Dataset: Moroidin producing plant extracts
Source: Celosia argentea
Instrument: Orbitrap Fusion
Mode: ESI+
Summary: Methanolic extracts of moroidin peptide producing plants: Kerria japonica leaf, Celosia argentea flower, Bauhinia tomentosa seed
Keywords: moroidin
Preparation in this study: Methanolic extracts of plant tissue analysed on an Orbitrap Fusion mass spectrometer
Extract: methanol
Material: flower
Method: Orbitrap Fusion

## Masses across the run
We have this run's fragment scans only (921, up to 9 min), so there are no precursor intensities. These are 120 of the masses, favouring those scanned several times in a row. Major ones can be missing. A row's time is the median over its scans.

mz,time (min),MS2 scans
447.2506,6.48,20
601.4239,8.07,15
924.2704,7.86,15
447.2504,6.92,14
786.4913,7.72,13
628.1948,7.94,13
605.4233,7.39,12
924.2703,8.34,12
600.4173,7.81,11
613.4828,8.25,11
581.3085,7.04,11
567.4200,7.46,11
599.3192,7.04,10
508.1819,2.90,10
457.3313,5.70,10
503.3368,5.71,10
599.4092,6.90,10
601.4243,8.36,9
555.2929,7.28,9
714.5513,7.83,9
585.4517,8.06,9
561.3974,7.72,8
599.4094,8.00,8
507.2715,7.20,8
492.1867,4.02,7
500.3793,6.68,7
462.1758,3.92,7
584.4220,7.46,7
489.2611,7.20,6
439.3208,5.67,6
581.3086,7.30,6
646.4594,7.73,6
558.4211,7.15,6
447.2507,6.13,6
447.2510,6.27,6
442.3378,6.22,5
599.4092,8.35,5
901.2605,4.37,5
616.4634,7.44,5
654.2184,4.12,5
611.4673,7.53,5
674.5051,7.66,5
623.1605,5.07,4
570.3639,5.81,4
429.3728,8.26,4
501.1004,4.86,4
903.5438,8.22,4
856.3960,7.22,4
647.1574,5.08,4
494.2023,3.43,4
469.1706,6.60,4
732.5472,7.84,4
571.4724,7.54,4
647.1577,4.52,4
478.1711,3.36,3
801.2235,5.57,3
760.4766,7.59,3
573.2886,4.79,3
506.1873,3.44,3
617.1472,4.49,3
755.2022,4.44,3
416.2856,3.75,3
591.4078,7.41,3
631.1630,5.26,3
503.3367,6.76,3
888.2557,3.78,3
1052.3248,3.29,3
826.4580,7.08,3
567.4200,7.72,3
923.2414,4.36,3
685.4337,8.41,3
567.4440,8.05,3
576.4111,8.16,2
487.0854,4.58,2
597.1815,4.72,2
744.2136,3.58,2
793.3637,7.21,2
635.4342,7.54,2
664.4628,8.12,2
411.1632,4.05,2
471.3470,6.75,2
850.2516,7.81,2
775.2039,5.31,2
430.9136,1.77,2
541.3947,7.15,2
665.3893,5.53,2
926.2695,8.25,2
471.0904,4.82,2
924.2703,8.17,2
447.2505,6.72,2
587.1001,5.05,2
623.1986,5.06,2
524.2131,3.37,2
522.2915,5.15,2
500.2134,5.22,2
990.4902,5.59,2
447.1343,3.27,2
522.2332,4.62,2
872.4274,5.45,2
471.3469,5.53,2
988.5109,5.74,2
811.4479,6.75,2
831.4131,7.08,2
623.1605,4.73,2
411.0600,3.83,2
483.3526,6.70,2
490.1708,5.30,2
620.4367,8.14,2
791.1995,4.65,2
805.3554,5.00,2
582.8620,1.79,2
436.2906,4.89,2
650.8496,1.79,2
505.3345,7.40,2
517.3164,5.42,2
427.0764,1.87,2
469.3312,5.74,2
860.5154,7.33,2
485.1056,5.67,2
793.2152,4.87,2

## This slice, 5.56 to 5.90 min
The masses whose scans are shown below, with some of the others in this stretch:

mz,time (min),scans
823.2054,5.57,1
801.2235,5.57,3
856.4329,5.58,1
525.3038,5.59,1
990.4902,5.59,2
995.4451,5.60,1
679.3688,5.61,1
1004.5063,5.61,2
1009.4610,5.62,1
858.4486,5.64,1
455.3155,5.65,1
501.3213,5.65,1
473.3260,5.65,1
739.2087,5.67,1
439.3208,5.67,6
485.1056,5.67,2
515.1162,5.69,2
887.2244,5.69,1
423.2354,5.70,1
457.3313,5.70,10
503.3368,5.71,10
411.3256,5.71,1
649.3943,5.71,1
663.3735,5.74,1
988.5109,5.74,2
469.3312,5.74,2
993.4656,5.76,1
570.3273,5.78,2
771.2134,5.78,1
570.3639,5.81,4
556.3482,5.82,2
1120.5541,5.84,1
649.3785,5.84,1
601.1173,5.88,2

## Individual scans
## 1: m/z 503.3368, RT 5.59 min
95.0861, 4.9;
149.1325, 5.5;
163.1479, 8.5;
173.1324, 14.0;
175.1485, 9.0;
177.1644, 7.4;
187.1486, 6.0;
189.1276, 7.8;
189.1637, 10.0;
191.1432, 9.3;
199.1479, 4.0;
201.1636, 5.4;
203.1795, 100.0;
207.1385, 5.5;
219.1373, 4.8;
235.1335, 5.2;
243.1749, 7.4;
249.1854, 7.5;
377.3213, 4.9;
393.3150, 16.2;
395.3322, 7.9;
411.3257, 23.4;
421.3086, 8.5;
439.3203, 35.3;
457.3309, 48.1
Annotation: Composition C30H47O6+; not identified further. Estimated probability 1.00.
Assigned peaks: 95.0861 C7H11+ | 149.1325 C11H17+ | 163.1479 C12H19+ | 173.1324 C13H17+ | 175.1485 C13H19+ | 177.1644 C13H21+ | 187.1486 C14H19+ | 189.1276 C13H17O+ | 189.1637 C14H21+ | 191.1432 C13H19O+ | 199.1479 C15H19+ | 201.1636 C15H21+ | 203.1795 C15H23+ | 207.1385 C13H19O2+ | 219.1373 C14H19O2+ | 235.1335 C14H19O3+ | 243.1749 C17H23O+ | 249.1854 C16H25O2+ | 377.3213 C28H41+ (C2H6O6 lost) | 393.3150 C28H41O+ (C2H6O5 lost) | 395.3322 C28H43O+ (C2H4O5 lost) | 411.3257 C28H43O2+ (C2H4O4 lost) | 439.3203 C29H43O3+ (CH2O2 + H2O lost) | 457.3309 C29H45O4+ (CH2O2 lost)

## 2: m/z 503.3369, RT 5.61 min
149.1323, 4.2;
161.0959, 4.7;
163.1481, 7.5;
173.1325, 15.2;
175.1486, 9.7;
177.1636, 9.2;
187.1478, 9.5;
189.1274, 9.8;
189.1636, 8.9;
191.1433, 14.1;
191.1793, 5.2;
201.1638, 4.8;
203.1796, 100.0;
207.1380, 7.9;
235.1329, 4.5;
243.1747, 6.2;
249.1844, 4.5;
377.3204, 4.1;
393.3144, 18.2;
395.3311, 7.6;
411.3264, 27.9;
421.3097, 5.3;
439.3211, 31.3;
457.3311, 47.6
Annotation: Likely Medicagenic acid, CC1(C)CCC2(C(=O)O)CCC3(C)C(=CCC4C5(C)CC(O)C(O)C(C)(C(=O)O)C5CCC43C)C2C1 or a close isomer (C30H46O6, [M+H]+). Estimated probability 0.82.
Possible structures for C30H46O6 [M+H]+ (probability): Medicagenic acid, CC1(C)CCC2(C(=O)O)CCC3(C)C(=CCC4C5(C)CC(O)C(O)C(C)(C(=O)O)C5CCC43C)C2C1, p=48% | something else, p=52%
Assigned peaks: 149.1323 C11H17+ | 161.0959 C11H13O+ | 163.1481 C12H19+ | 173.1325 C13H17+ | 175.1486 C13H19+ | 177.1636 C13H21+ | 187.1478 C14H19+ | 189.1274 C13H17O+ | 189.1636 C14H21+ | 191.1433 C13H19O+ | 191.1793 C14H23+ | 201.1638 C15H21+ | 203.1796 C15H23+ | 207.1380 C13H19O2+ | 235.1329 C14H19O3+ | 243.1747 C17H23O+ | 249.1844 C16H25O2+ | 377.3204 C28H41+ (C2H6O6 lost) | 393.3144 C28H41O+ (C2H6O5 lost) | 395.3311 C28H43O+ (C2H4O5 lost) | 411.3264 C28H43O2+ (C2H4O4 lost) | 421.3097 C29H41O2+ | 439.3211 C29H43O3+ (CH2O2 + H2O lost) | 457.3311 C29H45O4+ (CH2O2 lost)

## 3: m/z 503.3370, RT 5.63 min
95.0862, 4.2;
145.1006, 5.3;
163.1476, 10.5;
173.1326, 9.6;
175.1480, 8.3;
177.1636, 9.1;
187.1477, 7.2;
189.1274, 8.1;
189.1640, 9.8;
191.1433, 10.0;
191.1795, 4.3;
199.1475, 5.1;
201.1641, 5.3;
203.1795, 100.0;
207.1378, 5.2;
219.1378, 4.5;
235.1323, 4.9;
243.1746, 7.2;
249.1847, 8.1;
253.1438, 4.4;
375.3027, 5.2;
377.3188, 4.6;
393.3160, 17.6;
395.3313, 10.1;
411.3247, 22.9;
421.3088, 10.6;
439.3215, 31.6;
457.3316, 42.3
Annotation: Likely Medicagenic acid, CC1(C)CCC2(C(=O)O)CCC3(C)C(=CCC4C5(C)CC(O)C(O)C(C)(C(=O)O)C5CCC43C)C2C1 or a close isomer (C30H46O6, [M+H]+). Estimated probability 0.82.
Possible structures for C30H46O6 [M+H]+ (probability): Medicagenic acid, CC1(C)CCC2(C(=O)O)CCC3(C)C(=CCC4C5(C)CC(O)C(O)C(C)(C(=O)O)C5CCC43C)C2C1, p=48% | something else, p=52%
Assigned peaks: 95.0862 C7H11+ | 145.1006 C11H13+ | 163.1476 C12H19+ | 173.1326 C13H17+ | 175.1480 C13H19+ | 177.1636 C13H21+ | 187.1477 C14H19+ | 189.1274 C13H17O+ | 189.1640 C14H21+ | 191.1433 C13H19O+ | 191.1795 C14H23+ | 199.1475 C15H19+ | 201.1641 C15H21+ | 203.1795 C15H23+ | 207.1378 C13H19O2+ | 219.1378 C14H19O2+ | 235.1323 C14H19O3+ | 243.1746 C17H23O+ | 249.1847 C16H25O2+ | 253.1438 C14H21O4+ | 393.3160 C28H41O+ (C2H6O5 lost) | 395.3313 C28H43O+ (C2H4O5 lost) | 439.3215 C29H43O3+ (CH2O2 + H2O lost) | 457.3316 C29H45O4+ (CH2O2 lost)

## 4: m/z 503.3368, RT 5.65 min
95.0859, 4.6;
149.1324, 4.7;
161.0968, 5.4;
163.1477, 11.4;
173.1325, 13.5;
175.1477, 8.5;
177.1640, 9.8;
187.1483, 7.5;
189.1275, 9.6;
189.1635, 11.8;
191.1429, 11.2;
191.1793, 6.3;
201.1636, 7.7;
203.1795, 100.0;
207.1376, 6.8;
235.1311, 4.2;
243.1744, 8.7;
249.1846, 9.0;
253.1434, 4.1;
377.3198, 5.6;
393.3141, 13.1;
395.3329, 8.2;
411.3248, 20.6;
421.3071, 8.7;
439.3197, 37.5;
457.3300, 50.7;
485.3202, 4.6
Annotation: Likely Medicagenic acid, CC1(C)CCC2(C(=O)O)CCC3(C)C(=CCC4C5(C)CC(O)C(O)C(C)(C(=O)O)C5CCC43C)C2C1 or a close isomer (C30H46O6, [M+H]+). Estimated probability 0.82.
Possible structures for C30H46O6 [M+H]+ (probability): Medicagenic acid, CC1(C)CCC2(C(=O)O)CCC3(C)C(=CCC4C5(C)CC(O)C(O)C(C)(C(=O)O)C5CCC43C)C2C1, p=48% | something else, p=52%
Assigned peaks: 95.0859 C7H11+ | 149.1324 C11H17+ | 161.0968 C11H13O+ | 163.1477 C12H19+ | 173.1325 C13H17+ | 175.1477 C13H19+ | 177.1640 C13H21+ | 187.1483 C14H19+ | 189.1275 C13H17O+ | 189.1635 C14H21+ | 191.1429 C13H19O+ | 191.1793 C14H23+ | 201.1636 C15H21+ | 203.1795 C15H23+ | 207.1376 C13H19O2+ | 243.1744 C17H23O+ | 249.1846 C16H25O2+ | 253.1434 C14H21O4+ | 377.3198 C28H41+ (C2H6O6 lost) | 411.3248 C28H43O2+ (C2H4O4 lost) | 439.3197 C29H43O3+ (CH2O2 + H2O lost)

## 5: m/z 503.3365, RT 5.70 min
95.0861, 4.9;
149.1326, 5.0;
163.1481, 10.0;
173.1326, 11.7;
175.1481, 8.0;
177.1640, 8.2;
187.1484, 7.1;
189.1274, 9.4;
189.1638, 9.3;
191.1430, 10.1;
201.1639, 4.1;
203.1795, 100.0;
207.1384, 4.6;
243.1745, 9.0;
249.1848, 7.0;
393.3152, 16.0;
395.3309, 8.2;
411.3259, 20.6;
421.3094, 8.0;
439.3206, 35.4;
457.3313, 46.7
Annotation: Likely Medicagenic acid, CC1(C)CCC2(C(=O)O)CCC3(C)C(=CCC4C5(C)CC(O)C(O)C(C)(C(=O)O)C5CCC43C)C2C1 or a close isomer (C30H46O6, [M+H]+). Estimated probability 0.82.
Possible structures for C30H46O6 [M+H]+ (probability): Medicagenic acid, CC1(C)CCC2(C(=O)O)CCC3(C)C(=CCC4C5(C)CC(O)C(O)C(C)(C(=O)O)C5CCC43C)C2C1, p=48% | something else, p=52%
Assigned peaks: 95.0861 C7H11+ | 149.1326 C11H17+ | 163.1481 C12H19+ | 173.1326 C13H17+ | 175.1481 C13H19+ | 177.1640 C13H21+ | 187.1484 C14H19+ | 189.1274 C13H17O+ | 189.1638 C14H21+ | 191.1430 C13H19O+ | 201.1639 C15H21+ | 203.1795 C15H23+ | 207.1384 C13H19O2+ | 243.1745 C17H23O+ | 249.1848 C16H25O2+ | 393.3152 C28H41O+ (C2H6O5 lost) | 395.3309 C28H43O+ (C2H4O5 lost) | 411.3259 C28H43O2+ (C2H4O4 lost) | 421.3094 C29H41O2+ | 439.3206 C29H43O3+ (CH2O2 + H2O lost) | 457.3313 C29H45O4+ (CH2O2 lost)

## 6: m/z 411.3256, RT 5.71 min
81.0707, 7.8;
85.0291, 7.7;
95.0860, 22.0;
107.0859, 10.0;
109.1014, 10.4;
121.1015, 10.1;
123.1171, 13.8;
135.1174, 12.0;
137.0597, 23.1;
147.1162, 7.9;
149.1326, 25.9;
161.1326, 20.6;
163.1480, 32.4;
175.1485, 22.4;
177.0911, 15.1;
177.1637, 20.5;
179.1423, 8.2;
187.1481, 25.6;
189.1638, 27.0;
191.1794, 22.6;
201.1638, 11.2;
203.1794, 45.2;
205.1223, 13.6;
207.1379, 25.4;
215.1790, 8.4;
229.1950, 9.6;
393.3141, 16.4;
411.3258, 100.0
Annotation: Composition C28H43O2+; not identified further. Estimated probability 0.99.
Assigned peaks: 81.0707 C6H9+ | 85.0291 C4H5O2+ | 95.0860 C7H11+ | 107.0859 C8H11+ | 109.1014 C8H13+ | 121.1015 C9H13+ | 123.1171 C9H15+ | 135.1174 C10H15+ | 137.0597 C8H9O2+ | 147.1162 C11H15+ | 149.1326 C11H17+ | 161.1326 C12H17+ | 163.1480 C12H19+ | 175.1485 C13H19+ | 177.0911 C11H13O2+ | 177.1637 C13H21+ | 179.1423 C12H19O+ | 187.1481 C14H19+ | 189.1638 C14H21+ | 191.1794 C14H23+ | 201.1638 C15H21+ | 203.1794 C15H23+ | 205.1223 C13H17O2+ | 207.1379 C13H19O2+ | 215.1790 C16H23+ (C12H20O2 lost) | 229.1950 C17H25+ (C11H18O2 lost) | 411.3258 C28H43O2+ precursor

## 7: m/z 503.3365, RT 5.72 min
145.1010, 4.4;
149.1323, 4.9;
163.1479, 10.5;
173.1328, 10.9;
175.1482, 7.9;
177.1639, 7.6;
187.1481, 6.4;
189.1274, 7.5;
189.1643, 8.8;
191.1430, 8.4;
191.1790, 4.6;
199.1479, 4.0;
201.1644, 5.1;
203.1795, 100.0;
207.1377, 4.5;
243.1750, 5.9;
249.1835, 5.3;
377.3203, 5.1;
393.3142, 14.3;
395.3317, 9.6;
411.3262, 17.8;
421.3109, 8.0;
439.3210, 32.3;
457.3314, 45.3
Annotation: Composition C30H47O6+; not identified further. Estimated probability 1.00.
Assigned peaks: 145.1010 C11H13+ | 149.1323 C11H17+ | 163.1479 C12H19+ | 173.1328 C13H17+ | 175.1482 C13H19+ | 177.1639 C13H21+ | 187.1481 C14H19+ | 189.1274 C13H17O+ | 189.1643 C14H21+ | 191.1430 C13H19O+ | 191.1790 C14H23+ | 199.1479 C15H19+ | 201.1644 C15H21+ | 203.1795 C15H23+ | 207.1377 C13H19O2+ | 243.1750 C17H23O+ | 377.3203 C28H41+ (C2H6O6 lost) | 395.3317 C28H43O+ (C2H4O5 lost) | 411.3262 C28H43O2+ (C2H4O4 lost) | 421.3109 C29H41O2+ | 439.3210 C29H43O3+ (CH2O2 + H2O lost) | 457.3314 C29H45O4+ (CH2O2 lost)

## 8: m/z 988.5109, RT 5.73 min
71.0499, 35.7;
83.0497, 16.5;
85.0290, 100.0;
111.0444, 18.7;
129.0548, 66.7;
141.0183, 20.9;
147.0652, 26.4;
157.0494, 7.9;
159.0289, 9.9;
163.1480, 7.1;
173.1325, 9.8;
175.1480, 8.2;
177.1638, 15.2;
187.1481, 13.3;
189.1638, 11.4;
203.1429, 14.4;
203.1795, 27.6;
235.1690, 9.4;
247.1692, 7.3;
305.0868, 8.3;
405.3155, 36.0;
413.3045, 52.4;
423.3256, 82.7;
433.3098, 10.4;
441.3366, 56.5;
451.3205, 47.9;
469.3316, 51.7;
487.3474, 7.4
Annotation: C48H78NO20+; most likely C48H74O20 as [M+NH4]+. No structure assigned. Estimated probability 0.97. Likely class: Prenol lipids.
Assigned peaks: 71.0499 C4H7O+ | 83.0497 C5H7O+ | 85.0290 C4H5O2+ | 111.0444 C6H7O2+ | 129.0548 C6H9O3+ | 141.0183 C6H5O4+ | 147.0652 C6H11O4+ | 157.0494 C7H9O4+ | 159.0289 C6H7O5+ | 163.1480 C12H19+ | 173.1325 C13H17+ | 175.1480 C13H19+ | 177.1638 C13H21+ | 187.1481 C14H19+ | 189.1638 C14H21+ | 203.1429 C14H19O+ | 203.1795 C15H23+ | 235.1690 C15H23O2+ | 247.1692 C16H23O2+ | 305.0868 C12H17O9+ | 405.3155 C29H41O+ | 413.3045 C27H41O3+ | 423.3256 C29H43O2+ | 433.3098 C30H41O2+ | 441.3366 C29H45O3+ | 451.3205 C30H43O3+ | 469.3316 C30H45O4+

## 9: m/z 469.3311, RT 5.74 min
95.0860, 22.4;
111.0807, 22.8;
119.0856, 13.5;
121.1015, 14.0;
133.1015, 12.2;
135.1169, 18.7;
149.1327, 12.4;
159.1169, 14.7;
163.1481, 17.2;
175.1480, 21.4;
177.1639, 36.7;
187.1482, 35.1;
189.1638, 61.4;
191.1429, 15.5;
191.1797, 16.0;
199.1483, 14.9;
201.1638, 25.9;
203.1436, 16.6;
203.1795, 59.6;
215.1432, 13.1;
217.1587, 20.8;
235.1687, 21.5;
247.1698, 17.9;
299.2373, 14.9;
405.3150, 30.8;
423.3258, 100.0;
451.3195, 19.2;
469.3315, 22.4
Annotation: Composition C30H45O4+; not identified further. Estimated probability 1.00. Likely class: Prenol lipids.
Assigned peaks: 95.0860 C7H11+ | 111.0807 C7H11O+ | 119.0856 C9H11+ | 121.1015 C9H13+ | 133.1015 C10H13+ | 135.1169 C10H15+ | 149.1327 C11H17+ | 159.1169 C12H15+ | 163.1481 C12H19+ | 175.1480 C13H19+ | 177.1639 C13H21+ | 187.1482 C14H19+ | 189.1638 C14H21+ | 191.1429 C13H19O+ | 191.1797 C14H23+ | 199.1483 C15H19+ | 201.1638 C15H21+ | 203.1436 C14H19O+ | 203.1795 C15H23+ | 215.1432 C15H19O+ | 217.1587 C15H21O+ | 235.1687 C15H23O2+ | 247.1698 C16H23O2+ | 299.2373 C21H31O+ (C9H14O3 lost) | 405.3150 C29H41O+ (CH2O2 + H2O lost) | 423.3258 C29H43O2+ (CH2O2 lost) | 469.3315 C30H45O4+ precursor

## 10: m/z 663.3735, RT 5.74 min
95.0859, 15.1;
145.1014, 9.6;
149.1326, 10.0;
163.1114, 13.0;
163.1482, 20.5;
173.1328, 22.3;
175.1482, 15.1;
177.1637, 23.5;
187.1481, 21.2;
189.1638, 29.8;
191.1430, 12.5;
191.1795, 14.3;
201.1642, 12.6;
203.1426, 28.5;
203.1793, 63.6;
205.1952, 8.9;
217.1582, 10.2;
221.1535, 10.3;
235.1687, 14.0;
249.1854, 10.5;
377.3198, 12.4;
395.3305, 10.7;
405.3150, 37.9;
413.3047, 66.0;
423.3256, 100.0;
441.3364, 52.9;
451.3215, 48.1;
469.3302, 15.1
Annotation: C36H55O11+; most likely C36H54O11 as [M+H]+. No structure assigned. Estimated probability 0.81.
Assigned peaks: 95.0859 C7H11+ | 145.1014 C11H13+ | 149.1326 C11H17+ | 163.1114 C11H15O+ | 163.1482 C12H19+ | 173.1328 C13H17+ | 175.1482 C13H19+ | 177.1637 C13H21+ | 187.1481 C14H19+ | 189.1638 C14H21+ | 191.1430 C13H19O+ | 191.1795 C14H23+ | 201.1642 C15H21+ | 203.1426 C14H19O+ | 203.1793 C15H23+ | 205.1952 C15H25+ | 217.1582 C15H21O+ | 221.1535 C14H21O2+ | 235.1687 C15H23O2+ | 249.1854 C16H25O2+ | 377.3198 C28H41+ | 395.3305 C28H43O+ | 405.3150 C29H41O+ | 413.3047 C27H41O3+ | 423.3256 C29H43O2+ | 441.3364 C29H45O3+ | 451.3215 C30H43O3+ | 469.3302 C30H45O4+ (C6H10O7 lost)

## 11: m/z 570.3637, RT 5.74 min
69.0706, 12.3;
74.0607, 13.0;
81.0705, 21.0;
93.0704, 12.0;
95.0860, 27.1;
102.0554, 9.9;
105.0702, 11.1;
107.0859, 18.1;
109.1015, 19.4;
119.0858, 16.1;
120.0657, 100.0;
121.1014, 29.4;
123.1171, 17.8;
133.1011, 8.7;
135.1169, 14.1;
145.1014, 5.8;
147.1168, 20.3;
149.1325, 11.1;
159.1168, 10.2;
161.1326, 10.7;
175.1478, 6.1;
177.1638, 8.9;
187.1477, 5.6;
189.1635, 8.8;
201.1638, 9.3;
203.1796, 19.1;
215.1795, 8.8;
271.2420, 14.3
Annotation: Ranked ion formulas (unconfirmed): C30H52NO9+ 0.77. Under C30H52NO9+: peaks explained: 271.2420 C20H31+, 215.1795 C16H23+, 203.1796 C15H23+, 201.1638 C15H21+, 189.1635 C14H21+, 187.1477 C14H19+, 177.1638 C13H21+, 175.1478 C13H19+, 161.1326 C12H17+, 159.1168 C12H15+, 149.1325 C11H17+, 147.1168 C11H15+, 145.1014 C11H13+, 135.1169 C10H15+, 133.1011 C10H13+, 123.1171 C9H15+, 121.1014 C9H13+, 120.0657 C4H10NO3+, 119.0858 C9H11+, 109.1015 C8H13+, 107.0859 C8H11+, 105.0702 C8H9+, 102.0554 C4H8NO2+, 95.0860 C7H11+, 93.0704 C7H9+, 81.0705 C6H9+, 74.0607 C3H8NO+, 69.0706 C5H9+.

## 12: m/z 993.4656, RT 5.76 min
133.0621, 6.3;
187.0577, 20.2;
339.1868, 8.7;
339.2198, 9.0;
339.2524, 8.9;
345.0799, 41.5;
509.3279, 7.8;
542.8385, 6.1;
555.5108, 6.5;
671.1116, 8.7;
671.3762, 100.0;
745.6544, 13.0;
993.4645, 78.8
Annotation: Elutes with scan 8, and together they fit one molecule, C48H74O20, as [M+NH4]+ there and [M+Na]+ here. That would make the ion C48H74NaO20+.
Possible structures for C48H74O20 [M+Na]+ (probability): Amaranthussaponin II, CC1OC(OC2C(O)C(OC3C(O)CC4(C)C(CCC5(C)C4CC=C4C6CC(C)(C)CCC6(C(=O)OC6OC(CO)C(O)C(O)C6O)CCC45C)C3(C)C=O)OC(C(=O)O)C2O)C(O)C(O)C1O, p=34% | something else, p=66%
Assigned peaks: 133.0621 C7H10NaO+ | 187.0577 C6H12NaO5+ | 339.2524 C20H35O4+ | 345.0799 C12H18NaO10+ | 509.3279 C32H45O5+ | 555.5108 C36H68NaO2+ | 671.3762 C36H56NaO10+ | 993.4645 C48H74NaO20+ precursor

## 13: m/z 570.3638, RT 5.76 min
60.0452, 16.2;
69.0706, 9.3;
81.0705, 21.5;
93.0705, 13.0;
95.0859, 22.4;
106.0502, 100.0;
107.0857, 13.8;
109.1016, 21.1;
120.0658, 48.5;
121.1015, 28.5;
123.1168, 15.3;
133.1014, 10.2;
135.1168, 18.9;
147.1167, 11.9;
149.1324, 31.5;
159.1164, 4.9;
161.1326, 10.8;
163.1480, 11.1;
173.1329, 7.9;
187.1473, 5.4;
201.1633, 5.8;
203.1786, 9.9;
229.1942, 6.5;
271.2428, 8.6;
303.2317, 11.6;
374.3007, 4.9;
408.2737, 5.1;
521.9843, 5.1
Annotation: Ranked ion formulas (unconfirmed): C30H52NO9+ 0.72. Under C30H52NO9+: fragment formulas: 408.2737 C23H38NO5+, 303.2317 C20H31O2+, 271.2428 C20H31+, 203.1786 C15H23+, 201.1633 C15H21+, 187.1473 C14H19+, 173.1329 C13H17+, 163.1480 C12H19+, 161.1326 C12H17+, 159.1164 C12H15+, 149.1324 C11H17+, 147.1167 C11H15+, 135.1168 C10H15+, 133.1014 C10H13+, 123.1168 C9H15+, 121.1015 C9H13+, 120.0658 C4H10NO3+, 109.1016 C8H13+, 107.0857 C8H11+, 106.0502 C3H8NO3+, 95.0859 C7H11+, 93.0705 C7H9+, 81.0705 C6H9+, 69.0706 C5H9+, 60.0452 C2H6NO+.

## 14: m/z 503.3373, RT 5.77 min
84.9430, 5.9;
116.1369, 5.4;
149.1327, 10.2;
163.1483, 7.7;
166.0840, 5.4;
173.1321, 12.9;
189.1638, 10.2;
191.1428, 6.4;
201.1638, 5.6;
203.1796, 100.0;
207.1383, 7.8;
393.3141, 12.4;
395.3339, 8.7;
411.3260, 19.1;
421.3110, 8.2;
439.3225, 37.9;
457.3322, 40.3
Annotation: Likely Medicagenic acid, CC1(C)CCC2(C(=O)O)CCC3(C)C(=CCC4C5(C)CC(O)C(O)C(C)(C(=O)O)C5CCC43C)C2C1 or a close isomer (C30H46O6, [M+H]+). Estimated probability 0.79.
Possible structures for C30H46O6 [M+H]+ (probability): Medicagenic acid, CC1(C)CCC2(C(=O)O)CCC3(C)C(=CCC4C5(C)CC(O)C(O)C(C)(C(=O)O)C5CCC43C)C2C1, p=46% | something else, p=54%
Assigned peaks: 149.1327 C11H17+ | 163.1483 C12H19+ | 173.1321 C13H17+ | 189.1638 C14H21+ | 191.1428 C13H19O+ | 201.1638 C15H21+ | 203.1796 C15H23+ | 207.1383 C13H19O2+ | 411.3260 C28H43O2+ (C2H4O4 lost) | 421.3110 C29H41O2+ | 439.3225 C29H43O3+ (CH2O2 + H2O lost) | 457.3322 C29H45O4+ (CH2O2 lost)

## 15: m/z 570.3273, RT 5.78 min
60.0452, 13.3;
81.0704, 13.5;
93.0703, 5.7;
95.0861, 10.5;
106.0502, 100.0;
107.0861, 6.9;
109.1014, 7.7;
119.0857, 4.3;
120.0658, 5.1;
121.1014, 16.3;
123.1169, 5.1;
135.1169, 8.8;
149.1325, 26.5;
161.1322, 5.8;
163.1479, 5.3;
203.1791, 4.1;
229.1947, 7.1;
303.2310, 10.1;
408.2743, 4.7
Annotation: C29H48NO10+; most likely C29H47NO10 as [M+H]+. No structure assigned. Estimated probability 0.86.
Assigned peaks: 60.0452 C2H6NO+ | 81.0704 C6H9+ | 93.0703 C7H9+ | 95.0861 C7H11+ | 106.0502 C3H8NO3+ | 107.0861 C8H11+ | 109.1014 C8H13+ | 119.0857 C9H11+ | 120.0658 C4H10NO3+ | 121.1014 C9H13+ | 123.1169 C9H15+ | 135.1169 C10H15+ | 149.1325 C11H17+ | 161.1322 C12H17+ | 163.1479 C12H19+ | 203.1791 C15H23+ | 229.1947 C17H25+ | 408.2743 C23H38NO5+ (C6H10O5 lost)

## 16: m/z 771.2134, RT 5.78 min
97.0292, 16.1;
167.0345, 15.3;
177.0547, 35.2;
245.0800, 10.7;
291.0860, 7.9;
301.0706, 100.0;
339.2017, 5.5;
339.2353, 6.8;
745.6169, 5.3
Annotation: Composition C37H39O18+; not identified further. Estimated probability 0.99. Likely class: Flavonoids.
Assigned peaks: 97.0292 C5H5O2+ | 167.0345 C8H7O4+ | 177.0547 C10H9O3+ | 291.0860 C15H15O6+ | 301.0706 C16H13O6+

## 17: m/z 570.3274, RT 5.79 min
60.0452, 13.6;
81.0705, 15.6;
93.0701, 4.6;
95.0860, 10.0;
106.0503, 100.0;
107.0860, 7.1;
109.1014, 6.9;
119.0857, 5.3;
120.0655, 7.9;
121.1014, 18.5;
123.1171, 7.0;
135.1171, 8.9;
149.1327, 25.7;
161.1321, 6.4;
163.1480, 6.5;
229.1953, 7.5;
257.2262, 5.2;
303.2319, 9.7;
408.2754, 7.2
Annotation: C29H48NO10+; most likely C29H47NO10 as [M+H]+. No structure assigned. Estimated probability 0.86.
Assigned peaks: 60.0452 C2H6NO+ | 81.0705 C6H9+ | 93.0701 C7H9+ | 95.0860 C7H11+ | 106.0503 C3H8NO3+ | 107.0860 C8H11+ | 109.1014 C8H13+ | 119.0857 C9H11+ | 120.0655 C4H10NO3+ | 121.1014 C9H13+ | 123.1171 C9H15+ | 135.1171 C10H15+ | 149.1327 C11H17+ | 161.1321 C12H17+ | 163.1480 C12H19+ | 229.1953 C17H25+ | 257.2262 C19H29+ | 303.2319 C20H31O2+ | 408.2754 C23H38NO5+ (C6H10O5 lost)

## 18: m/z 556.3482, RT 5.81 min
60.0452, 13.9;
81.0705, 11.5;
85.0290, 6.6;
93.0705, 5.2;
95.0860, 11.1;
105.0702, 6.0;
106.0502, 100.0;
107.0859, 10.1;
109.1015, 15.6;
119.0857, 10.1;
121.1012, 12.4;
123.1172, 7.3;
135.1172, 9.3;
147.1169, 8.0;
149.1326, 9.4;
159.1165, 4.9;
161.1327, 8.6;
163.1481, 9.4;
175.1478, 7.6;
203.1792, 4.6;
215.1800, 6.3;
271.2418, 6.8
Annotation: Composition C29H50NO9+; not identified further. Estimated probability 0.94.
Assigned peaks: 60.0452 C2H6NO+ | 81.0705 C6H9+ | 85.0290 C4H5O2+ | 93.0705 C7H9+ | 95.0860 C7H11+ | 105.0702 C8H9+ | 106.0502 C3H8NO3+ | 107.0859 C8H11+ | 109.1015 C8H13+ | 119.0857 C9H11+ | 121.1012 C9H13+ | 123.1172 C9H15+ | 135.1172 C10H15+ | 147.1169 C11H15+ | 149.1326 C11H17+ | 159.1165 C12H15+ | 161.1327 C12H17+ | 163.1481 C12H19+ | 175.1478 C13H19+ | 203.1792 C15H23+ | 215.1800 C16H23+ | 271.2418 C20H31+

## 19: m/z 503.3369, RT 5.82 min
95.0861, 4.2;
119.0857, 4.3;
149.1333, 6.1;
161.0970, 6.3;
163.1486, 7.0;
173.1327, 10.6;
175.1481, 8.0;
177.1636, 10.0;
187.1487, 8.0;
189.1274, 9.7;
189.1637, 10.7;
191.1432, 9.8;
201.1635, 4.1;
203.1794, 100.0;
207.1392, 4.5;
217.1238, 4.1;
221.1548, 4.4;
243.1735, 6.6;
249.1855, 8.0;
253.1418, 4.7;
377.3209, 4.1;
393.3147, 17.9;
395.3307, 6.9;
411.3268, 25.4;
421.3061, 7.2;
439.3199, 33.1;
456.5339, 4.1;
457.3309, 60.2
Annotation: Likely Medicagenic acid, CC1(C)CCC2(C(=O)O)CCC3(C)C(=CCC4C5(C)CC(O)C(O)C(C)(C(=O)O)C5CCC43C)C2C1 or a close isomer (C30H46O6, [M+H]+). Estimated probability 0.81.
Possible structures for C30H46O6 [M+H]+ (probability): Medicagenic acid, CC1(C)CCC2(C(=O)O)CCC3(C)C(=CCC4C5(C)CC(O)C(O)C(C)(C(=O)O)C5CCC43C)C2C1, p=47% | something else, p=53%
Assigned peaks: 95.0861 C7H11+ | 119.0857 C9H11+ | 149.1333 C11H17+ | 161.0970 C11H13O+ | 163.1486 C12H19+ | 173.1327 C13H17+ | 175.1481 C13H19+ | 177.1636 C13H21+ | 187.1487 C14H19+ | 189.1274 C13H17O+ | 189.1637 C14H21+ | 191.1432 C13H19O+ | 201.1635 C15H21+ | 203.1794 C15H23+ | 221.1548 C14H21O2+ | 249.1855 C16H25O2+ | 377.3209 C28H41+ (C2H6O6 lost) | 393.3147 C28H41O+ (C2H6O5 lost) | 395.3307 C28H43O+ (C2H4O5 lost) | 411.3268 C28H43O2+ (C2H4O4 lost) | 439.3199 C29H43O3+ (CH2O2 + H2O lost) | 457.3309 C29H45O4+ (CH2O2 lost)

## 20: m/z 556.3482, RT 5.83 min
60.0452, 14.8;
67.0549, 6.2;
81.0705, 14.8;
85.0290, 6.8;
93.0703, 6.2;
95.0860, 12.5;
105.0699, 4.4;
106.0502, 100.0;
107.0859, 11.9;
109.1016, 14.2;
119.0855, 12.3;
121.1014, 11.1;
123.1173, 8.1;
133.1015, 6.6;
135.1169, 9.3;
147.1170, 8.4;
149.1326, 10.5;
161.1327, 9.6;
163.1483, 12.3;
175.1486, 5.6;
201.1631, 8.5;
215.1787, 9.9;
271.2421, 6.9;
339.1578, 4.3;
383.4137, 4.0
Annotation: C29H50NO9+; most likely C29H49NO9 as [M+H]+. No structure assigned. Estimated probability 0.90.
Assigned peaks: 60.0452 C2H6NO+ | 67.0549 C5H7+ | 81.0705 C6H9+ | 85.0290 C4H5O2+ | 93.0703 C7H9+ | 95.0860 C7H11+ | 105.0699 C8H9+ | 106.0502 C3H8NO3+ | 107.0859 C8H11+ | 109.1016 C8H13+ | 119.0855 C9H11+ | 121.1014 C9H13+ | 123.1173 C9H15+ | 133.1015 C10H13+ | 135.1169 C10H15+ | 147.1170 C11H15+ | 149.1326 C11H17+ | 161.1327 C12H17+ | 163.1483 C12H19+ | 175.1486 C13H19+ | 201.1631 C15H21+ | 215.1787 C16H23+ | 271.2421 C20H31+

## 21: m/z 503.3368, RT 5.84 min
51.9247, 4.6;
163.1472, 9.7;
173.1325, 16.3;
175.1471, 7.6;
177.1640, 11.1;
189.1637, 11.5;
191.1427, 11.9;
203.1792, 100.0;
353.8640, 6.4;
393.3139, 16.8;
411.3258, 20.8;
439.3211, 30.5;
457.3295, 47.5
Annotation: Likely Medicagenic acid, CC1(C)CCC2(C(=O)O)CCC3(C)C(=CCC4C5(C)CC(O)C(O)C(C)(C(=O)O)C5CCC43C)C2C1 or a close isomer (C30H46O6, [M+H]+). Estimated probability 0.79.
Possible structures for C30H46O6 [M+H]+ (probability): Medicagenic acid, CC1(C)CCC2(C(=O)O)CCC3(C)C(=CCC4C5(C)CC(O)C(O)C(C)(C(=O)O)C5CCC43C)C2C1, p=46% | something else, p=54%
Assigned peaks: 173.1325 C13H17+ | 177.1640 C13H21+ | 189.1637 C14H21+ | 191.1427 C13H19O+ | 203.1792 C15H23+ | 411.3258 C28H43O2+ (C2H4O4 lost) | 439.3211 C29H43O3+ (CH2O2 + H2O lost)

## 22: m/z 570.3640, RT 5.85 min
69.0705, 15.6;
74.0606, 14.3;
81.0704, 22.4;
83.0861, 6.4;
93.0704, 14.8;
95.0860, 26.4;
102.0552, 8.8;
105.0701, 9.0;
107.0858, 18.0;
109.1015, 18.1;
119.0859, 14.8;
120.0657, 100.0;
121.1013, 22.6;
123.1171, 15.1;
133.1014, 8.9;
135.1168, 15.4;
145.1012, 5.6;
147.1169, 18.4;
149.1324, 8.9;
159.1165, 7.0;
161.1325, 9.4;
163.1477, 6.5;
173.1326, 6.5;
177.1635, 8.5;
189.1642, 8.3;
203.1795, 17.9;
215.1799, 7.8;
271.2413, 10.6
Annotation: Ranked ion formulas (unconfirmed): C30H52NO9+ 0.79. Under C30H52NO9+: fragments: 215.1799 C16H23+, 203.1795 C15H23+, 189.1642 C14H21+, 177.1635 C13H21+, 173.1326 C13H17+, 163.1477 C12H19+, 161.1325 C12H17+, 159.1165 C12H15+, 149.1324 C11H17+, 147.1169 C11H15+, 145.1012 C11H13+, 135.1168 C10H15+, 133.1014 C10H13+, 123.1171 C9H15+, 121.1013 C9H13+, 120.0657 C4H10NO3+, 119.0859 C9H11+, 109.1015 C8H13+, 107.0858 C8H11+, 105.0701 C8H9+, 102.0552 C4H8NO2+, 95.0860 C7H11+, 93.0704 C7H9+, 83.0861 C6H11+, 81.0704 C6H9+, 74.0606 C3H8NO+, 69.0705 C5H9+.

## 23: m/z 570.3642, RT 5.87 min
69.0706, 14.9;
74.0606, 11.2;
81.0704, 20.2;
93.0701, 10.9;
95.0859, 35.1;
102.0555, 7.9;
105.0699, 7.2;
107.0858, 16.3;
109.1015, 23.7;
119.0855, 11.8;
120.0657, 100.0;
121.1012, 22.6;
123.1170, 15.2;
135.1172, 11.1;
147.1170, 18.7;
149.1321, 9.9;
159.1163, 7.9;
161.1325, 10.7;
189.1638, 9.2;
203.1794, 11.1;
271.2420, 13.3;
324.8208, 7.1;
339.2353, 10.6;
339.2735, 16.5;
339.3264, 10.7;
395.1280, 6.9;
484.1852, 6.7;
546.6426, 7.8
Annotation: Ranked ion formulas (unconfirmed): C30H52NO9+ 0.73. Under C30H52NO9+: fragment formulas: 339.3264 C22H43O2+, 271.2420 C20H31+, 203.1794 C15H23+, 189.1638 C14H21+, 161.1325 C12H17+, 159.1163 C12H15+, 149.1321 C11H17+, 147.1170 C11H15+, 135.1172 C10H15+, 123.1170 C9H15+, 121.1012 C9H13+, 120.0657 C4H10NO3+, 119.0855 C9H11+, 109.1015 C8H13+, 107.0858 C8H11+, 105.0699 C8H9+, 102.0555 C4H8NO2+, 95.0859 C7H11+, 93.0701 C7H9+, 81.0704 C6H9+, 74.0606 C3H8NO+, 69.0706 C5H9+.

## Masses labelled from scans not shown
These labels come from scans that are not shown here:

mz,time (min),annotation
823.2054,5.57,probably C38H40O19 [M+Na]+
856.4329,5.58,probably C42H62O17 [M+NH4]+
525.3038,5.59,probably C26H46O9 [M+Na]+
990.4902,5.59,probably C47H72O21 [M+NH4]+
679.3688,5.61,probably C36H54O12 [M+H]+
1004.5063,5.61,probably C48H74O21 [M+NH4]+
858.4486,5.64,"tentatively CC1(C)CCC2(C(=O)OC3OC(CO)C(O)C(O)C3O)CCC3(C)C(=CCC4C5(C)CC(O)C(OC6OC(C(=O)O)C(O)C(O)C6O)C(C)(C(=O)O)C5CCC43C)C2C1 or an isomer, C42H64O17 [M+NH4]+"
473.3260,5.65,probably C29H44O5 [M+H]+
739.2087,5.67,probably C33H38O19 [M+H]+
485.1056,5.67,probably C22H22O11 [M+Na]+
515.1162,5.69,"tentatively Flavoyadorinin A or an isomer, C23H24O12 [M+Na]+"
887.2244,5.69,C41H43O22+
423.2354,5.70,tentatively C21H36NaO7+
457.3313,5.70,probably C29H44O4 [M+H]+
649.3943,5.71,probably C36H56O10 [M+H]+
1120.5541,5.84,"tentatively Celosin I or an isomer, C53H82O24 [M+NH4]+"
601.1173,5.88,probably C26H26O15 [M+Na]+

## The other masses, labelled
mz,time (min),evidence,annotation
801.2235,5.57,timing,probably [M+H]+ of the molecule that gives 823.2054 (C38H40O19)
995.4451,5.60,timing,probably [M+Na]+ of the molecule that gives 990.4902 (C47H72O21)
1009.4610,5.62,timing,probably [M+Na]+ of the molecule that gives 1004.5063 (C48H74O21)
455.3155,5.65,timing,probably [M+H-H2O]+ of the molecule that gives 473.3260 (C29H44O5)
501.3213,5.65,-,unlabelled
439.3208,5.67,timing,probably [M+H-H2O]+ of the molecule that gives 457.3313 (C29H44O4)
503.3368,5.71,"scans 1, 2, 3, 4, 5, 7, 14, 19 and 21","likely Medicagenic acid or an isomer, C30H46O6 [M+H]+"
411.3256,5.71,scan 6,C28H43O2+
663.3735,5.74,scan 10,probably C36H54O11 [M+H]+
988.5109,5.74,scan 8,probably C48H74O20 [M+NH4]+
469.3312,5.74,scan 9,C30H45O4+
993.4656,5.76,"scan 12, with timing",probably [M+Na]+ of the molecule that gives 988.5109 (C48H74O20)
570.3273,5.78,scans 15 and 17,probably C29H47NO10 [M+H]+
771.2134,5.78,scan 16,C37H39O18+
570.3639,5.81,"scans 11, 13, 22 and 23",unlabelled
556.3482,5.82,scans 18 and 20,probably C29H49NO9 [M+H]+
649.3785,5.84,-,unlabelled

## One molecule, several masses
- At 5.57 min, 2 masses probably come from one molecule, C38H40O19: 823.2054 [M+Na]+ and 801.2235 [M+H]+.
- At 5.59 min, 2 masses probably come from one molecule, C47H72O21: 990.4902 [M+NH4]+ and 995.4451 [M+Na]+.
- At 5.61 min, 2 masses probably come from one molecule, C48H74O21: 1004.5063 [M+NH4]+ and 1009.4610 [M+Na]+.
- At 5.65 min, 2 masses probably come from one molecule, C29H44O5: 473.3260 [M+H]+ and 455.3155 [M+H-H2O]+.
- At 5.70 min, 2 masses probably come from one molecule, C29H44O4: 457.3313 [M+H]+ and 439.3208 [M+H-H2O]+.
- At 5.74 min, 2 masses probably come from one molecule, C48H74O20: 988.5109 [M+NH4]+ and 993.4656 [M+Na]+.